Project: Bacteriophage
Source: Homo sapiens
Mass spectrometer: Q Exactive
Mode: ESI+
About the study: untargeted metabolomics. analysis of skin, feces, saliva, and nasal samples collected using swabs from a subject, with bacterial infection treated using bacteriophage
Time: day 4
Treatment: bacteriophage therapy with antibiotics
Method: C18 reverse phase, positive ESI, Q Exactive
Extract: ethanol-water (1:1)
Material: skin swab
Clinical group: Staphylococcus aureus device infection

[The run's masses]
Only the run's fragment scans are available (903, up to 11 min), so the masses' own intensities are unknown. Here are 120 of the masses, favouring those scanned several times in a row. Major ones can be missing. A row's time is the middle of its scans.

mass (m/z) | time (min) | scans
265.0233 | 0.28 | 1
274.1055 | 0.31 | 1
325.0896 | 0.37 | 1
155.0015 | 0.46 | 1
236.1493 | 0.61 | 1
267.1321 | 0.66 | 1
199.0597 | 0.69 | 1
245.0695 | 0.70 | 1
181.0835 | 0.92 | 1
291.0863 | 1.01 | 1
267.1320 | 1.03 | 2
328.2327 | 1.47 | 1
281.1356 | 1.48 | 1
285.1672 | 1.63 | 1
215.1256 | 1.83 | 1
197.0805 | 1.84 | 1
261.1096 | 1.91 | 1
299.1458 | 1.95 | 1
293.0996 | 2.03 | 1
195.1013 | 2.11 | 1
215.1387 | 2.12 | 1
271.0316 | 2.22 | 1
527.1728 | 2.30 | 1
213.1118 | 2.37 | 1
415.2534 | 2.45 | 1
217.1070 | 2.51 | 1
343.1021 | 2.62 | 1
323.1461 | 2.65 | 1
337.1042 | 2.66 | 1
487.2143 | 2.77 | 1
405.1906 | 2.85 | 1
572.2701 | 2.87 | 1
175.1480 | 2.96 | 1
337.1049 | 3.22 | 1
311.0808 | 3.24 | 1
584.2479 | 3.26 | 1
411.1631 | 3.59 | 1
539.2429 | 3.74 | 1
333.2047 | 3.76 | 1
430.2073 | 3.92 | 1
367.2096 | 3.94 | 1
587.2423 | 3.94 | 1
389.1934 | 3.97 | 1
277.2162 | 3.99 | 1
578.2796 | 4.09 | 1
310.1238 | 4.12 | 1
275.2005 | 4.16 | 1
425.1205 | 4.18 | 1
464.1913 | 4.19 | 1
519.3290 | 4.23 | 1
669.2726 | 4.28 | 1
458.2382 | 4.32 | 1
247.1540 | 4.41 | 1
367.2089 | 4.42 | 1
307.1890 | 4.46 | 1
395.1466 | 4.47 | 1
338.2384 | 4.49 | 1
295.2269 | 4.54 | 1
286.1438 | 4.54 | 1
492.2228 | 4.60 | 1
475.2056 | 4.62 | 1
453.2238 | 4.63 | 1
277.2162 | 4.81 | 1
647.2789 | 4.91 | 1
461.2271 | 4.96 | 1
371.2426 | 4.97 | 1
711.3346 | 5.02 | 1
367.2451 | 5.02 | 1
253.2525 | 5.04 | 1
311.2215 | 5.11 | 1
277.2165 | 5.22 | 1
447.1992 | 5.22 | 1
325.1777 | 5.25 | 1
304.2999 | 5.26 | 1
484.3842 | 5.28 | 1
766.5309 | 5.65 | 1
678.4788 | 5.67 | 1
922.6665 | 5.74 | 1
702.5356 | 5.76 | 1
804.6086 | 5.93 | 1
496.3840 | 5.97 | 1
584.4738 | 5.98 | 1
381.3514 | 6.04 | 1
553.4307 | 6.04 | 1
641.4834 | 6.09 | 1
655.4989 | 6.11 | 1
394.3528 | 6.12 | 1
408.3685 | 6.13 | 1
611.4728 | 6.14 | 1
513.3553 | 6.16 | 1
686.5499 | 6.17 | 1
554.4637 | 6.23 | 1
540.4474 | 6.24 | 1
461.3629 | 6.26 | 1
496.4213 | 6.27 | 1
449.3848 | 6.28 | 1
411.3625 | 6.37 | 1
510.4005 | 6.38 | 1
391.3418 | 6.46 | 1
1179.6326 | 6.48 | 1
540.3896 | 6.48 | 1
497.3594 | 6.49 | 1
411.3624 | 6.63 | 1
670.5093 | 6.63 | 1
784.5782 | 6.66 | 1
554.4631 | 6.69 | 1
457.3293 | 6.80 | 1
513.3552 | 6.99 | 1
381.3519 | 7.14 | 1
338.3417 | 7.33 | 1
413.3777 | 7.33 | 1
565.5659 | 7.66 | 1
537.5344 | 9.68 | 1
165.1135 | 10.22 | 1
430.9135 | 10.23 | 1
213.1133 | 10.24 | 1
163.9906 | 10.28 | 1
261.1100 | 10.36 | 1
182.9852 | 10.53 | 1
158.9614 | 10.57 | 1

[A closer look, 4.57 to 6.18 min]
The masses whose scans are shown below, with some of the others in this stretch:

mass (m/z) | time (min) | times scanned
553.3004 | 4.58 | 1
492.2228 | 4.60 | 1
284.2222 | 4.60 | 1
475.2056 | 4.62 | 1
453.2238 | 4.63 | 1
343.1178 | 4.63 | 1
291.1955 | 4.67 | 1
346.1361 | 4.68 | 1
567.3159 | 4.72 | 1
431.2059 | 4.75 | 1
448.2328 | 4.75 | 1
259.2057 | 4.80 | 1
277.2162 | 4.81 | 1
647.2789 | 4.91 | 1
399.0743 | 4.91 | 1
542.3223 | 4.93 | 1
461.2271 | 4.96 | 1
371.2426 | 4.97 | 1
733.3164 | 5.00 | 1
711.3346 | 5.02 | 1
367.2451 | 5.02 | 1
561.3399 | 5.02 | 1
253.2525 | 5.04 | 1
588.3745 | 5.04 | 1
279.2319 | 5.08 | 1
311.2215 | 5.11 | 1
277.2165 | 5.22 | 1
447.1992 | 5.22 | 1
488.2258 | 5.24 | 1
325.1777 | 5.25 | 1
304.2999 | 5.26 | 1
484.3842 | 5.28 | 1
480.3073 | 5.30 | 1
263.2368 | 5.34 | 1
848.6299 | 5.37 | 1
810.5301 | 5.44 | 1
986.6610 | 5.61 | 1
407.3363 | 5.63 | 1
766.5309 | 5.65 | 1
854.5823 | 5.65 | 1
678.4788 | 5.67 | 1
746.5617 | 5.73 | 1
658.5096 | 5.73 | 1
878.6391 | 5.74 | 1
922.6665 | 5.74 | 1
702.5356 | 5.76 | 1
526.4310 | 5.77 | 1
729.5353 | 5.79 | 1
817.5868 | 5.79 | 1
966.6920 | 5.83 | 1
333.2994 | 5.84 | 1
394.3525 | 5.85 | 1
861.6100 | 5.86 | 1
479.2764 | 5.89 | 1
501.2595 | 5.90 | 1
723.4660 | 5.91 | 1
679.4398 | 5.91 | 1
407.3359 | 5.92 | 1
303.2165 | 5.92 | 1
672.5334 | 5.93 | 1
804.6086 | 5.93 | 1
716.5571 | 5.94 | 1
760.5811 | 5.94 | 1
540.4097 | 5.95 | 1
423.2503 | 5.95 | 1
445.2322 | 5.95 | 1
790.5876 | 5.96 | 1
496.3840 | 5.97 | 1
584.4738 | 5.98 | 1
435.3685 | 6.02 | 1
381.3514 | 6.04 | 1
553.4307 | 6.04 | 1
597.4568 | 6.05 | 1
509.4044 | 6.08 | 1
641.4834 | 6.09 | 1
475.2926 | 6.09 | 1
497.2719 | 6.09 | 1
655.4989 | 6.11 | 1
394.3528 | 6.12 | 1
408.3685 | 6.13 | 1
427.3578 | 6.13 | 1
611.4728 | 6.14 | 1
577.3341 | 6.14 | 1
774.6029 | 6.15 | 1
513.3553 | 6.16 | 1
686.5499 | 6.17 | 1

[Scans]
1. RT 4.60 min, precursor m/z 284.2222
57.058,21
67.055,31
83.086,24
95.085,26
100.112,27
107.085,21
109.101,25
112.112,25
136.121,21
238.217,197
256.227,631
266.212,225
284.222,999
Ion formula C16H30NO3+; adduct and structure open.
Peaks:
67.055 C5H7+
95.085 C7H11+
100.112 C6H14N+
112.112 C7H14N+
238.217 C15H28NO+ loss of CH2O2
256.227 C15H30NO2+ loss of CO
266.212 C16H28NO2+ loss of H2O
284.222 C16H30NO3+ precursor

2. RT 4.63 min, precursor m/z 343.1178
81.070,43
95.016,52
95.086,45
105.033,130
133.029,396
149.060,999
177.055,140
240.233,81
Ion C19H19O6+, likely [M+H]+ of C19H18O6; structure open. Class: Benzene and substituted derivatives.
Peaks:
81.070 C6H9+
95.086 C7H11+
105.033 C7H5O+
133.029 C8H5O2+
149.060 C9H9O2+
177.055 C10H9O3+

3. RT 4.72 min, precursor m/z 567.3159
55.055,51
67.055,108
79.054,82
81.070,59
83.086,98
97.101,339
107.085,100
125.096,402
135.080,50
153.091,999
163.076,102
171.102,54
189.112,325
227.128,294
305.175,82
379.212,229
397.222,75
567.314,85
Tentative composition C30H47O10+. This ion alone may not settle the call.
Peaks:
55.055 C4H7+
67.055 C5H7+
79.054 C6H7+
81.070 C6H9+
83.086 C6H11+
97.101 C7H13+
107.085 C8H11+
125.096 C8H13O+
135.080 C9H11O+
153.091 C9H13O2+
163.076 C10H11O2+
171.102 C9H15O3+
189.112 C9H17O4+
227.128 C12H19O4+
305.175 C18H25O4+
379.212 C21H31O6+
397.222 C21H33O7+
567.314 C30H47O10+ precursor

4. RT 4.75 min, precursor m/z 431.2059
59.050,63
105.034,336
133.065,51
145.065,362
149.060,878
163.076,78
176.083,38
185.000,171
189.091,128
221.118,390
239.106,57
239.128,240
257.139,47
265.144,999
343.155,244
Ion formula C24H31O7+; adduct and structure open. This ion alone may not settle the call.
Peaks:
59.050 C3H7O+
105.034 C7H5O+
133.065 C9H9O+
145.065 C10H9O+
149.060 C9H9O2+
163.076 C10H11O2+
189.091 C12H13O2+
221.118 C13H17O3+
239.106 C16H15O2+
239.128 C13H19O4+
257.139 C13H21O5+
265.144 C15H21O4+
343.155 C20H23O5+ loss of C4H8O2

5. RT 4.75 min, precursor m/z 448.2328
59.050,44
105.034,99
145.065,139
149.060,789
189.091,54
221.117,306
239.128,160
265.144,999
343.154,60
Ion C24H34NO7+, likely [M+NH4]+ of C24H30O7; structure open.
Peaks:
59.050 C3H7O+
105.034 C7H5O+
145.065 C10H9O+
149.060 C9H9O2+
189.091 C12H13O2+
221.117 C13H17O3+
239.128 C13H19O4+
265.144 C15H21O4+
343.154 C20H23O5+

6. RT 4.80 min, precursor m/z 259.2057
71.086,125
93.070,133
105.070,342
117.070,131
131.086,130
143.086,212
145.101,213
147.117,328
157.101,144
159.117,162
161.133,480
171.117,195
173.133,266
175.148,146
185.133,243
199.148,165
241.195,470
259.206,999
Ion formula C18H27O+; adduct and structure open. Class: Fatty Acyls.
Peaks:
71.086 C5H11+
93.070 C7H9+
105.070 C8H9+
117.070 C9H9+
131.086 C10H11+
143.086 C11H11+
145.101 C11H13+
147.117 C11H15+
157.101 C12H13+
159.117 C12H15+
161.133 C12H17+ loss of C6H10O
171.117 C13H15+ loss of C5H12O
173.133 C13H17+ loss of C5H10O
175.148 C13H19+ loss of C5H8O
185.133 C14H17+ loss of C4H10O
199.148 C15H19+ loss of C3H8O
241.195 C18H25+ loss of H2O
259.206 C18H27O+ precursor

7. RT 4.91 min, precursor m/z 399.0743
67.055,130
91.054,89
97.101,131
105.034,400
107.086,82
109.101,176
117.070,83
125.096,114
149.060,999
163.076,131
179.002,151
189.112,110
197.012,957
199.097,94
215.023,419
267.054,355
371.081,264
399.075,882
Best formula C17H18O9S as [M+H]+; not identified further.
Peaks:
67.055 C5H7+
91.054 C7H7+
97.101 C7H13+
105.034 C7H5O+
107.086 C8H11+
109.101 C8H13+
117.070 C9H9+
125.096 C8H13O+
149.060 C9H9O2+
163.076 C10H11O2+
179.002 C5H7O5S+
197.012 C5H9O6S+
199.097 C10H15O4+
215.023 C5H11O7S+
267.054 C9H15O7S+
371.081 C16H19O8S+ loss of CO
399.075 C17H19O9S+ precursor

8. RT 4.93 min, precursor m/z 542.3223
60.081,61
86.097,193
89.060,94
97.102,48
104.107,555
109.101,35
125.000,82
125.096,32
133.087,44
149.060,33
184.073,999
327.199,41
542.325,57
Lipid: LPC 20:5 (C28H48NO7P, [M+H]+).
Peaks:
60.081 C3H10N+
86.097 C5H12N+
97.102 C7H13+
104.107 C5H14NO+
125.000 C2H6O4P+
184.073 C5H15NO4P+
542.325 C28H49NO7P+ precursor

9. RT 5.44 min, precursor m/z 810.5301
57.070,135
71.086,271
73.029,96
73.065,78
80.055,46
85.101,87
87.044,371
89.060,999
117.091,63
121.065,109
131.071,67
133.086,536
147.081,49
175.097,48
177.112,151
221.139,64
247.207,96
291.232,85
By mass alone: 133.086 C6H13O3+, 131.071 C6H11O3+, 121.065 C8H9O+, 117.091 C6H13O2+, 89.060 C4H9O2+, 87.044 C4H7O2+, 85.101 C6H13+, 73.065 C4H9O+, 73.029 C3H5O2+, 71.086 C5H11+, 57.070 C4H9+. Often a marker: 133.086 (polyethylene glycol unit), 89.060 (polyethylene glycol unit); isomers are possible.

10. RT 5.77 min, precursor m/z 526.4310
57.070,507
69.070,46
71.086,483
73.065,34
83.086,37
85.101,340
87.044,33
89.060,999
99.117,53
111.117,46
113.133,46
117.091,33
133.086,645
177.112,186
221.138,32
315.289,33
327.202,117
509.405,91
[M+NH4]+ of C27H56O8; a weak lead is CCCCCCCCCCCCCOCCOCCOCCOCCOCCOCCOCCO or something close to it. Class: Organooxygen compounds.
Peaks:
57.070 C4H9+
69.070 C5H9+
71.086 C5H11+
85.101 C6H13+
99.117 C7H15+
111.117 C8H15+
113.133 C8H17+
327.202 C14H31O8+
509.405 C27H57O8+ loss of NH3

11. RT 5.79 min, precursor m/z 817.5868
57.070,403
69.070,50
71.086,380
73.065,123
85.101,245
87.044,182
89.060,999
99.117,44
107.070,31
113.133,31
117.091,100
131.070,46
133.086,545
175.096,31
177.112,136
Tentative composition C41H85O15+. Class: Organooxygen compounds.
Peaks:
57.070 C4H9+
69.070 C5H9+
71.086 C5H11+
73.065 C4H9O+
85.101 C6H13+
87.044 C4H7O2+
89.060 C4H9O2+
99.117 C7H15+
117.091 C6H13O2+
131.070 C6H11O3+
133.086 C6H13O3+
177.112 C8H17O4+

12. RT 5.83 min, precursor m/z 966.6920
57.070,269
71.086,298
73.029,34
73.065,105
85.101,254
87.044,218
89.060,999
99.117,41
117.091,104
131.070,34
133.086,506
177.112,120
[M+NH4]+ of C47H96O18; a weak lead is CCCCCCCCCCCCCOCCOCCOCCOCCOCCOCCOCCOCCOCCOCCOCCOCCOCCOCCOCCOCCOCCO or something close to it.
Ranked candidates for C47H96O18 [M+NH4]+:
CCCCCCCCCCCCCOCCOCCOCCOCCOCCOCCOCCOCCOCCOCCOCCOCCOCCOCCOCCOCCOCCO: 28%
CC(C)CCCCCCCCCCOCCOCCOCCOCCOCCOCCOCCOCCOCCOCCOCCOCCOCCOCCOCCOCCOCCO: 15%
not listed: 57%
Peaks:
57.070 C4H9+
71.086 C5H11+
73.065 C4H9O+
85.101 C6H13+
87.044 C4H7O2+
89.060 C4H9O2+
99.117 C7H15+
117.091 C6H13O2+
133.086 C6H13O3+
177.112 C8H17O4+

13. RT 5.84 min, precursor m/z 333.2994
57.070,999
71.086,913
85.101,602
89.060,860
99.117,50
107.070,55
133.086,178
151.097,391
[M+H]+ of C19H40O4; a weak lead is 2-[2-(2-tridecoxyethoxy)ethoxy]ethanol, CCCCCCCCCCCCCOCCOCCOCCO or something close to it. Class: Organooxygen compounds.
Peaks:
57.070 C4H9+
71.086 C5H11+
85.101 C6H13+
99.117 C7H15+
107.070 C4H11O3+
151.097 C6H15O4+

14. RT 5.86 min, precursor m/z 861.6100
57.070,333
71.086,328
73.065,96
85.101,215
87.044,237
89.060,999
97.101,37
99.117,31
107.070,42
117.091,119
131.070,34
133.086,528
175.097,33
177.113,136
[M+H]+ of C43H88O16; a weak lead is CCCCCCCCCCCCCOCCOCCOCCOCCOCCOCCOCCOCCOCCOCCOCCOCCOCCOCCOCCO or something close to it. Class: Organooxygen compounds.
Peaks:
57.070 C4H9+
71.086 C5H11+
73.065 C4H9O+
85.101 C6H13+
87.044 C4H7O2+
89.060 C4H9O2+
107.070 C4H11O3+
117.091 C6H13O2+
133.086 C6H13O3+
177.113 C8H17O4+

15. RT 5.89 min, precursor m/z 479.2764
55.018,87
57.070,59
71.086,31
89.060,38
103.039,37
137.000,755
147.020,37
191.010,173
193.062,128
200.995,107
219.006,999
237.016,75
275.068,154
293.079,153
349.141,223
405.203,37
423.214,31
Tentative formulas, best first: C23H44O8P+, score 0.82; C28H40NaO5+, score 0.12. The first would be C23H43O8P as [M+H]+. If C23H44O8P+: peaks explained: 349.141 C15H26O7P+, 293.079 C11H18O7P+, 237.016 C7H10O7P+, 219.006 C7H8O6P+, 200.995 C7H6O5P+, 193.062 C7H14O4P+, 191.010 C6H8O5P+, 137.000 C3H6O4P+, 57.070 C4H9+, 55.018 C3H3O+.

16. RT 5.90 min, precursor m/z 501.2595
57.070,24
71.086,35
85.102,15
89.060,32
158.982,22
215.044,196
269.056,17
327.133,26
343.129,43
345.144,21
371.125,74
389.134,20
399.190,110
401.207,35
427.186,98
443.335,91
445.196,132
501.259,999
Tentative formulas, best first: C27H37N2O7+, score 0.34. Precursor loses C4H8 to 445.196. By mass alone: 89.060 C4H9O2+, 85.102 C6H13+, 71.086 C5H11+, 57.070 C4H9+. Often a marker: 89.060 (polyethylene glycol unit); isomers are possible.

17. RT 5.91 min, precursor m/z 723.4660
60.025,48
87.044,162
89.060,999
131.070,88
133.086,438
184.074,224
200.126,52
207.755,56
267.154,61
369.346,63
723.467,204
Tentative composition C35H72KO12+. This ion alone may not settle the call.
Peaks:
87.044 C4H7O2+
89.060 C4H9O2+
131.070 C6H11O3+
133.086 C6H13O3+
723.467 C35H72KO12+ precursor

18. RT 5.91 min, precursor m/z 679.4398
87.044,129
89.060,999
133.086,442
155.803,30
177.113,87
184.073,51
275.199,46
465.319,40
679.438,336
Tentative composition C33H68KO11+. This ion alone may not settle the call.
Peaks:
87.044 C4H7O2+
89.060 C4H9O2+
133.086 C6H13O3+
177.113 C8H17O4+
679.438 C33H68KO11+ precursor

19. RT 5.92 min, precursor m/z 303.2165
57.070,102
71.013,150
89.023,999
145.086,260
[M+H]+ of C16H30O5; best candidate, uncertain: dibutyl 2-butoxybutanedioate, CCCCOC(=O)CC(OCCCC)C(=O)OCCCC.
Ranked candidates for C16H30O5 [M+H]+:
dibutyl 2-butoxybutanedioate, CCCCOC(=O)CC(OCCCC)C(=O)OCCCC: 60%
bis(2-methylpropyl) 2-(2-methylpropoxy)butanedioate, CC(C)COC(=O)CC(OCC(C)C)C(=O)OCC(C)C: 9%
not listed: 31%
Peaks:
57.070 C4H9+
71.013 C3H3O2+
89.023 C3H5O3+
145.086 C7H13O3+

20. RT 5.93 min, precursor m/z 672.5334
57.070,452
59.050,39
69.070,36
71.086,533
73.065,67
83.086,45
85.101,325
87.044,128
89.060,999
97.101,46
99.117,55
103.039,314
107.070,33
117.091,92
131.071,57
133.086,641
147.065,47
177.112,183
By mass alone: 133.086 C6H13O3+, 131.071 C6H11O3+, 117.091 C6H13O2+, 103.039 C4H7O3+, 99.117 C7H15+, 89.060 C4H9O2+, 87.044 C4H7O2+, 85.101 C6H13+, 73.065 C4H9O+, 71.086 C5H11+, 57.070 C4H9+. Often a marker: 133.086 (polyethylene glycol unit), 89.060 (polyethylene glycol unit); isomers are possible.

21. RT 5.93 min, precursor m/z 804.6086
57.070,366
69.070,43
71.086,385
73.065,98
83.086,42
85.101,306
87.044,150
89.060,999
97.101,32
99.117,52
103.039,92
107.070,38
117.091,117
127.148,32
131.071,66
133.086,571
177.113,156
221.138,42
[M+NH4]+ of C40H82O14; a weak lead is CCCCCCCCCCCCCCOCCOCCOCCOCCOCCOCCOCCOCCOCCOCCOCCOCCOCCO or something close to it. Class: Organooxygen compounds.
Peaks:
57.070 C4H9+
69.070 C5H9+
71.086 C5H11+
73.065 C4H9O+
83.086 C6H11+
85.101 C6H13+
87.044 C4H7O2+
89.060 C4H9O2+
99.117 C7H15+
103.039 C4H7O3+
117.091 C6H13O2+
131.071 C6H11O3+
133.086 C6H13O3+
177.113 C8H17O4+
221.138 C10H21O5+

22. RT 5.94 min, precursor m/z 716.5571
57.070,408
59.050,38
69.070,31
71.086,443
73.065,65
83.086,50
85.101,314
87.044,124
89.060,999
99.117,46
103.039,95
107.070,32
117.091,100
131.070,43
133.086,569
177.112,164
By mass alone: 133.086 C6H13O3+, 117.091 C6H13O2+, 103.039 C4H7O3+, 89.060 C4H9O2+, 87.044 C4H7O2+, 85.101 C6H13+, 73.065 C4H9O+, 71.086 C5H11+, 57.070 C4H9+. Often a marker: 133.086 (polyethylene glycol unit), 89.060 (polyethylene glycol unit); isomers are possible.

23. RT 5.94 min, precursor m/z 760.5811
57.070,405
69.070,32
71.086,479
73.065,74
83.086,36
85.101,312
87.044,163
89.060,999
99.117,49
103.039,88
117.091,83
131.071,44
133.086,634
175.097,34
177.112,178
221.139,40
[M+NH4]+ of C38H78O13; a weak lead is CCCCCCCCCCCCCCOCCOCCOCCOCCOCCOCCOCCOCCOCCOCCOCCOCCO or something close to it. Class: Organooxygen compounds.
Peaks:
57.070 C4H9+
71.086 C5H11+
73.065 C4H9O+
85.101 C6H13+
87.044 C4H7O2+
89.060 C4H9O2+
99.117 C7H15+
103.039 C4H7O3+
117.091 C6H13O2+
131.071 C6H11O3+
133.086 C6H13O3+
177.112 C8H17O4+

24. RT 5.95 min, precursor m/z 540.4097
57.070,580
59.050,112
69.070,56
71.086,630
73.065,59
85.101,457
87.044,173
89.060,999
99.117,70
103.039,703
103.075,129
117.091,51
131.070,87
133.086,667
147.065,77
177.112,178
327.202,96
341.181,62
[M+NH4]+ of C27H54O9; a weak lead is CCCCCCCCCCCCCOCCOCCOCCOCCOCCOCCOCC(=O)O or something close to it. Class: Carboxylic acids and derivatives.
Peaks:
57.070 C4H9+
59.050 C3H7O+
69.070 C5H9+
71.086 C5H11+
73.065 C4H9O+
85.101 C6H13+
87.044 C4H7O2+
89.060 C4H9O2+
99.117 C7H15+
103.039 C4H7O3+
103.075 C5H11O2+
117.091 C6H13O2+
131.070 C6H11O3+
133.086 C6H13O3+
147.065 C6H11O4+
177.112 C8H17O4+
327.202 C14H31O8+
341.181 C14H29O9+

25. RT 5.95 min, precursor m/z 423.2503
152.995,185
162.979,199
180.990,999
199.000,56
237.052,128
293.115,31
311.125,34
Likely dibutyl 2-dibutoxyphosphorylbutanedioate, CCCCOC(=O)CC(C(=O)OCCCC)P(=O)(OCCCC)OCCCC (C20H39O7P, [M+H]+).
Ranked candidates for C20H39O7P [M+H]+:
dibutyl 2-dibutoxyphosphorylbutanedioate, CCCCOC(=O)CC(C(=O)OCCCC)P(=O)(OCCCC)OCCCC: 75%
not listed: 25%
Peaks:
152.995 C3H6O5P+
162.979 C4H4O5P+
180.990 C4H6O6P+
199.000 C4H8O7P+
237.052 C8H14O6P+

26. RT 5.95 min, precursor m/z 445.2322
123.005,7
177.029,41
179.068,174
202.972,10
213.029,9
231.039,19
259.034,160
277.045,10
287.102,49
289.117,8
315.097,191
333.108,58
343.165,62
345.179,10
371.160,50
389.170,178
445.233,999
Comes out with scan 25, and together they fit one molecule, C20H39O7P, as [M+H]+ there and [M+Na]+ here. [M+Na]+ of C20H39O7P; best candidate, uncertain: dibutyl 2-dibutoxyphosphorylbutanedioate, CCCCOC(=O)CC(C(=O)OCCCC)P(=O)(OCCCC)OCCCC. Class: Organic phosphonic acids and derivatives.
Ranked candidates for C20H39O7P [M+Na]+:
dibutyl 2-dibutoxyphosphorylbutanedioate, CCCCOC(=O)CC(C(=O)OCCCC)P(=O)(OCCCC)OCCCC: 54%
CC(C)COC(=O)CC(C(=O)OCC(C)C)P(=O)(OCC(C)C)OCC(C)C (in silico): 6%
not listed: 40%
Peaks:
177.029 C4H11NaO4P+
179.068 C8H12NaO3+
202.972 C4H5NaO6P+
213.029 C7H11NaO4P+
231.039 C7H13NaO5P+
259.034 C8H13NaO6P+
277.045 C8H15NaO7P+
287.102 C11H21NaO5P+
289.117 C11H23NaO5P+
315.097 C12H21NaO6P+
333.108 C12H23NaO7P+
343.165 C15H29NaO5P+
345.179 C15H31NaO5P+
371.160 C16H29NaO6P+ loss of C4H10O
389.170 C16H31NaO7P+ loss of C4H8
445.233 C20H39NaO7P+ precursor

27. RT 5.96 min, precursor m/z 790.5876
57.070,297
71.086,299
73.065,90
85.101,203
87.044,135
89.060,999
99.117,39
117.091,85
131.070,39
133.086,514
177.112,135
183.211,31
Ion C39H84NO14+, likely [M+NH4]+ of C39H80O14; structure open. Class: Organooxygen compounds.
Ranked candidates for C39H80O14 [M+NH4]+:
CCCCCCCCCCCCCOCCOCCOCCOCCOCCOCCOCCOCCOCCOCCOCCOCCOCCO: 26%
CC(C)CCCCCCCCCCOCCOCCOCCOCCOCCOCCOCCOCCOCCOCCOCCOCCOCCO: 5%
not listed: 69%
Peaks:
57.070 C4H9+
71.086 C5H11+
73.065 C4H9O+
85.101 C6H13+
87.044 C4H7O2+
89.060 C4H9O2+
117.091 C6H13O2+
133.086 C6H13O3+
177.112 C8H17O4+

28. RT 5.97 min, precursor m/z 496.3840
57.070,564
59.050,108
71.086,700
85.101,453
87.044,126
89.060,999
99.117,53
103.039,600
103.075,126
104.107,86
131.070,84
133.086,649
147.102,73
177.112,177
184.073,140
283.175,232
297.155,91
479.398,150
[M+NH4]+ of C25H50O8; a weak lead is CCCCCCCCCCCCCOCCOCCOCCOCCOCCOCC(=O)O or something close to it.
Peaks:
57.070 C4H9+
59.050 C3H7O+
71.086 C5H11+
85.101 C6H13+
87.044 C4H7O2+
89.060 C4H9O2+
99.117 C7H15+
103.039 C4H7O3+
103.075 C5H11O2+
131.070 C6H11O3+
133.086 C6H13O3+
147.102 C7H15O3+
177.112 C8H17O4+
283.175 C12H27O7+
297.155 C12H25O8+

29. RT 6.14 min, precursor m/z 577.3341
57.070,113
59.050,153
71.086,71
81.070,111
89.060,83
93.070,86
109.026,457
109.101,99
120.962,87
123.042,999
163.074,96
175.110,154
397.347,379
Tentative formulas, best first: C30H50NaO9+, score 0.51. The first would be C30H50O9 as [M+Na]+. If C30H50NaO9+: assigned product ions: 397.347 C28H45O+, 175.110 C10H16NaO+, 163.074 C10H11O2+, 123.042 C5H8NaO2+, 109.101 C8H13+, 109.026 C4H6NaO2+, 93.070 C7H9+, 89.060 C4H9O2+, 81.070 C6H9+, 71.086 C5H11+, 59.050 C3H7O+, 57.070 C4H9+.

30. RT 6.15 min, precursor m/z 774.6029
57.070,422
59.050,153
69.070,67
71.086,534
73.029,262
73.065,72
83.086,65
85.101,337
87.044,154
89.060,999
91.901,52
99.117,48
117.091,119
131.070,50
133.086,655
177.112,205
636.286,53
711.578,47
By mass alone: 133.086 C6H13O3+, 117.091 C6H13O2+, 89.060 C4H9O2+, 87.044 C4H7O2+, 85.101 C6H13+, 83.086 C6H11+, 73.065 C4H9O+, 73.029 C3H5O2+, 71.086 C5H11+, 69.070 C5H9+, 59.050 C3H7O+, 57.070 C4H9+. Often a marker: 133.086 (polyethylene glycol unit), 89.060 (polyethylene glycol unit); isomers are possible.

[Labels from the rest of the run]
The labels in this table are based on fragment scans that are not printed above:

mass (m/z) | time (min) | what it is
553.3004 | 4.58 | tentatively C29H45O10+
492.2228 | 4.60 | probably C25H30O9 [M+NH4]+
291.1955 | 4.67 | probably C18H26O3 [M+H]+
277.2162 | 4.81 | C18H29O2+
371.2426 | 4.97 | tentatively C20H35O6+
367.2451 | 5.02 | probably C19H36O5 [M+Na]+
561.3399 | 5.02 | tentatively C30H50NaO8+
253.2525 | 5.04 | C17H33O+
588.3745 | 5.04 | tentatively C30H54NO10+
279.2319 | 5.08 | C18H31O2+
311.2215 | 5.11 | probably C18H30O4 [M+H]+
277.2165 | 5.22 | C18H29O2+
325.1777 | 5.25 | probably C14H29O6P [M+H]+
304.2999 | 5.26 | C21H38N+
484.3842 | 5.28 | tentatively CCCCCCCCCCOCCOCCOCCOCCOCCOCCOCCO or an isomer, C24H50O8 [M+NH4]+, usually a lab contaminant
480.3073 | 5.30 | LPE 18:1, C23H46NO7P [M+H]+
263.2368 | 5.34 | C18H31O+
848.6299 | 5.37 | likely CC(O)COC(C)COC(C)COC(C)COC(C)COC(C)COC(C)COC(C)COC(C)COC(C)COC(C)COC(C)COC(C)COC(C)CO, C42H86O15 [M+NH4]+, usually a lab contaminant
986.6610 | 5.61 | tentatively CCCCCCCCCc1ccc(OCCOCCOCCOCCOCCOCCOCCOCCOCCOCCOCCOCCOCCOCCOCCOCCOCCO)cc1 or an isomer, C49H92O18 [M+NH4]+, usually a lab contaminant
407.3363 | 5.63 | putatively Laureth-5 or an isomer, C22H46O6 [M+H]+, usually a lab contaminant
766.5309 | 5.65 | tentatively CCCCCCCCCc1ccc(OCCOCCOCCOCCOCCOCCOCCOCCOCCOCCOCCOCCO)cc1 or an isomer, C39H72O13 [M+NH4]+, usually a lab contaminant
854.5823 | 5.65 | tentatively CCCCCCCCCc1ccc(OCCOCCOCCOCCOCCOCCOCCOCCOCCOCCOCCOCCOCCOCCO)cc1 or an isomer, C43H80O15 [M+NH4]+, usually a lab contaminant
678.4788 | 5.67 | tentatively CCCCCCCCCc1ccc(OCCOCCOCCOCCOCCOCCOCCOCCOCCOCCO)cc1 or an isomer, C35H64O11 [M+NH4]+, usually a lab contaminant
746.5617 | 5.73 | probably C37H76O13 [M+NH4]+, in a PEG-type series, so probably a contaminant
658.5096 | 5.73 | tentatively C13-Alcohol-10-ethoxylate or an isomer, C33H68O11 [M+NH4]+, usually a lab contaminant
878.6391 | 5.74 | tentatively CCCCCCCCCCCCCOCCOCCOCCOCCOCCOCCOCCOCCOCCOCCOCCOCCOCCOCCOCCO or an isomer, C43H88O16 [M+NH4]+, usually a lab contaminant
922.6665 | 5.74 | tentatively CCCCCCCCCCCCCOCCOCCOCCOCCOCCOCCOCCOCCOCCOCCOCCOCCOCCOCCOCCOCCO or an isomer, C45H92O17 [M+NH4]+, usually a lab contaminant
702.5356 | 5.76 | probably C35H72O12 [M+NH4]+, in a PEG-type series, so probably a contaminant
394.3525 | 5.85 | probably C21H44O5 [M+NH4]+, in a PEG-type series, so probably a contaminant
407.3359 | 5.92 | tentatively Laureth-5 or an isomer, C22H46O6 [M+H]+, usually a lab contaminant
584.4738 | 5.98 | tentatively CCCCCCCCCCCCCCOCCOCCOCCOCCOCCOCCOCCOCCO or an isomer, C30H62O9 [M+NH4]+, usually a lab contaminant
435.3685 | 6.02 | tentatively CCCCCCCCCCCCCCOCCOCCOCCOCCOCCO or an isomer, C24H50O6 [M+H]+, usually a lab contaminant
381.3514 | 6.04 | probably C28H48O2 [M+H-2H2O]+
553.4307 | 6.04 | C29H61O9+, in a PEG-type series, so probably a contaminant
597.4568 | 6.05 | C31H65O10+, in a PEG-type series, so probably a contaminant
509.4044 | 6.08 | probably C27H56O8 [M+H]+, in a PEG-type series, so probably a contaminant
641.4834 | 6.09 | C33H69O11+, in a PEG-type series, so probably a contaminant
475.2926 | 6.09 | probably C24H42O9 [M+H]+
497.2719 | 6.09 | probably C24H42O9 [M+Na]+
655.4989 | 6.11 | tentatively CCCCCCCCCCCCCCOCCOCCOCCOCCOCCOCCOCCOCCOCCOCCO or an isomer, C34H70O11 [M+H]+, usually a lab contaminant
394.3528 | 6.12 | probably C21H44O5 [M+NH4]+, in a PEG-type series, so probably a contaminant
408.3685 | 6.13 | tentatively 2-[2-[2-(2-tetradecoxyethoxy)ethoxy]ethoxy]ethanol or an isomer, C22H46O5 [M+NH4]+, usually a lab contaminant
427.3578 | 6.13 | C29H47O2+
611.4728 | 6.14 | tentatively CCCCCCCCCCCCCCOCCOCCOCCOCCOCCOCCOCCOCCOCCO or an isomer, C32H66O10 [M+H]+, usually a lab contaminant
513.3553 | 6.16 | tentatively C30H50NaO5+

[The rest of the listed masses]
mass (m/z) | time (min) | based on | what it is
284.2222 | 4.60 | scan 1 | C16H30NO3+
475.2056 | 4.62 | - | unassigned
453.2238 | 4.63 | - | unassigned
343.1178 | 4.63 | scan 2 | probably C19H18O6 [M+H]+
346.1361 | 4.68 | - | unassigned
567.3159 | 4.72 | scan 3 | tentatively C30H47O10+
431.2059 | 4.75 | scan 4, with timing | probably [M+H]+ of the molecule that gives 448.2328 (C24H30O7)
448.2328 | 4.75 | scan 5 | probably C24H30O7 [M+NH4]+
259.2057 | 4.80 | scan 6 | C18H27O+
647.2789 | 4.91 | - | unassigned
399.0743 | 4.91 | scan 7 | probably C17H18O9S [M+H]+
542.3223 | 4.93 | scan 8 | LPC 20:5, C28H48NO7P [M+H]+
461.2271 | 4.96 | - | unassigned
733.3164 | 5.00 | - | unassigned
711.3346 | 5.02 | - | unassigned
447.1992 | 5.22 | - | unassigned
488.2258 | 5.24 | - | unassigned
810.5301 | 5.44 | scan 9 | unassigned
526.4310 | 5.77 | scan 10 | tentatively CCCCCCCCCCCCCOCCOCCOCCOCCOCCOCCOCCO or an isomer, C27H56O8 [M+NH4]+, usually a lab contaminant
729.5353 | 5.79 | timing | probably [M+H]+ of the molecule that gives 746.5617 (C37H76O13), in a PEG-type series, so probably a contaminant
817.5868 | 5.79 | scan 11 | tentatively C41H85O15+, in a PEG-type series, so probably a contaminant
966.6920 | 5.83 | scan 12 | tentatively CCCCCCCCCCCCCOCCOCCOCCOCCOCCOCCOCCOCCOCCOCCOCCOCCOCCOCCOCCOCCOCCO or an isomer, C47H96O18 [M+NH4]+, usually a lab contaminant
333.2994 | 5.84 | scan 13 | tentatively 2-[2-(2-tridecoxyethoxy)ethoxy]ethanol or an isomer, C19H40O4 [M+H]+, usually a lab contaminant
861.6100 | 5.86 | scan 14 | tentatively CCCCCCCCCCCCCOCCOCCOCCOCCOCCOCCOCCOCCOCCOCCOCCOCCOCCOCCOCCO or an isomer, C43H88O16 [M+H]+, usually a lab contaminant
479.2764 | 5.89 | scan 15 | unassigned
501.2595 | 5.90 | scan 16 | unassigned
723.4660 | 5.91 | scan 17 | tentatively C35H72KO12+
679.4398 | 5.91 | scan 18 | tentatively C33H68KO11+
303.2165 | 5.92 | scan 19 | tentatively dibutyl 2-butoxybutanedioate, C16H30O5 [M+H]+, usually a lab contaminant
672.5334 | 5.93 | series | likely an ethoxylated polymer, in a series 44.026 Da apart in neutral mass
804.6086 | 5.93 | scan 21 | tentatively CCCCCCCCCCCCCCOCCOCCOCCOCCOCCOCCOCCOCCOCCOCCOCCOCCOCCO or an isomer, C40H82O14 [M+NH4]+, usually a lab contaminant
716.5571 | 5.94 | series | likely an ethoxylated polymer, in a series 44.026 Da apart in neutral mass
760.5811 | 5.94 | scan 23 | tentatively CCCCCCCCCCCCCCOCCOCCOCCOCCOCCOCCOCCOCCOCCOCCOCCOCCO or an isomer, C38H78O13 [M+NH4]+, usually a lab contaminant
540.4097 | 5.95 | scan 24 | tentatively CCCCCCCCCCCCCOCCOCCOCCOCCOCCOCCOCC(=O)O or an isomer, C27H54O9 [M+NH4]+, usually a lab contaminant
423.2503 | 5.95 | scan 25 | likely dibutyl 2-dibutoxyphosphorylbutanedioate, C20H39O7P [M+H]+, usually a lab contaminant
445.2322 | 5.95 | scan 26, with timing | probably [M+Na]+ of the molecule that gives 423.2503 (likely dibutyl 2-dibutoxyphosphorylbutanedioate), usually a lab contaminant
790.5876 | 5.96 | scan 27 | probably C39H80O14 [M+NH4]+, in a PEG-type series, so probably a contaminant
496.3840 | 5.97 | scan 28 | tentatively CCCCCCCCCCCCCOCCOCCOCCOCCOCCOCC(=O)O or an isomer, C25H50O8 [M+NH4]+, usually a lab contaminant
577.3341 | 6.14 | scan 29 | unassigned
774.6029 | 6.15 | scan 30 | unassigned
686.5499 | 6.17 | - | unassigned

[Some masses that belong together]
- At 4.75 min, 2 masses probably come from one molecule, C24H30O7: 448.2328 [M+NH4]+ and 431.2059 [M+H]+.
- At 5.73 min, 2 masses probably come from one molecule, C37H76O13, in a PEG-type series, so probably a contaminant: 746.5617 [M+NH4]+ and 729.5353 [M+H]+.
- At 5.95 min, 2 masses probably come from one molecule, likely dibutyl 2-dibutoxyphosphorylbutanedioate (C20H39O7P), usually a lab contaminant: 423.2503 [M+H]+ and 445.2322 [M+Na]+.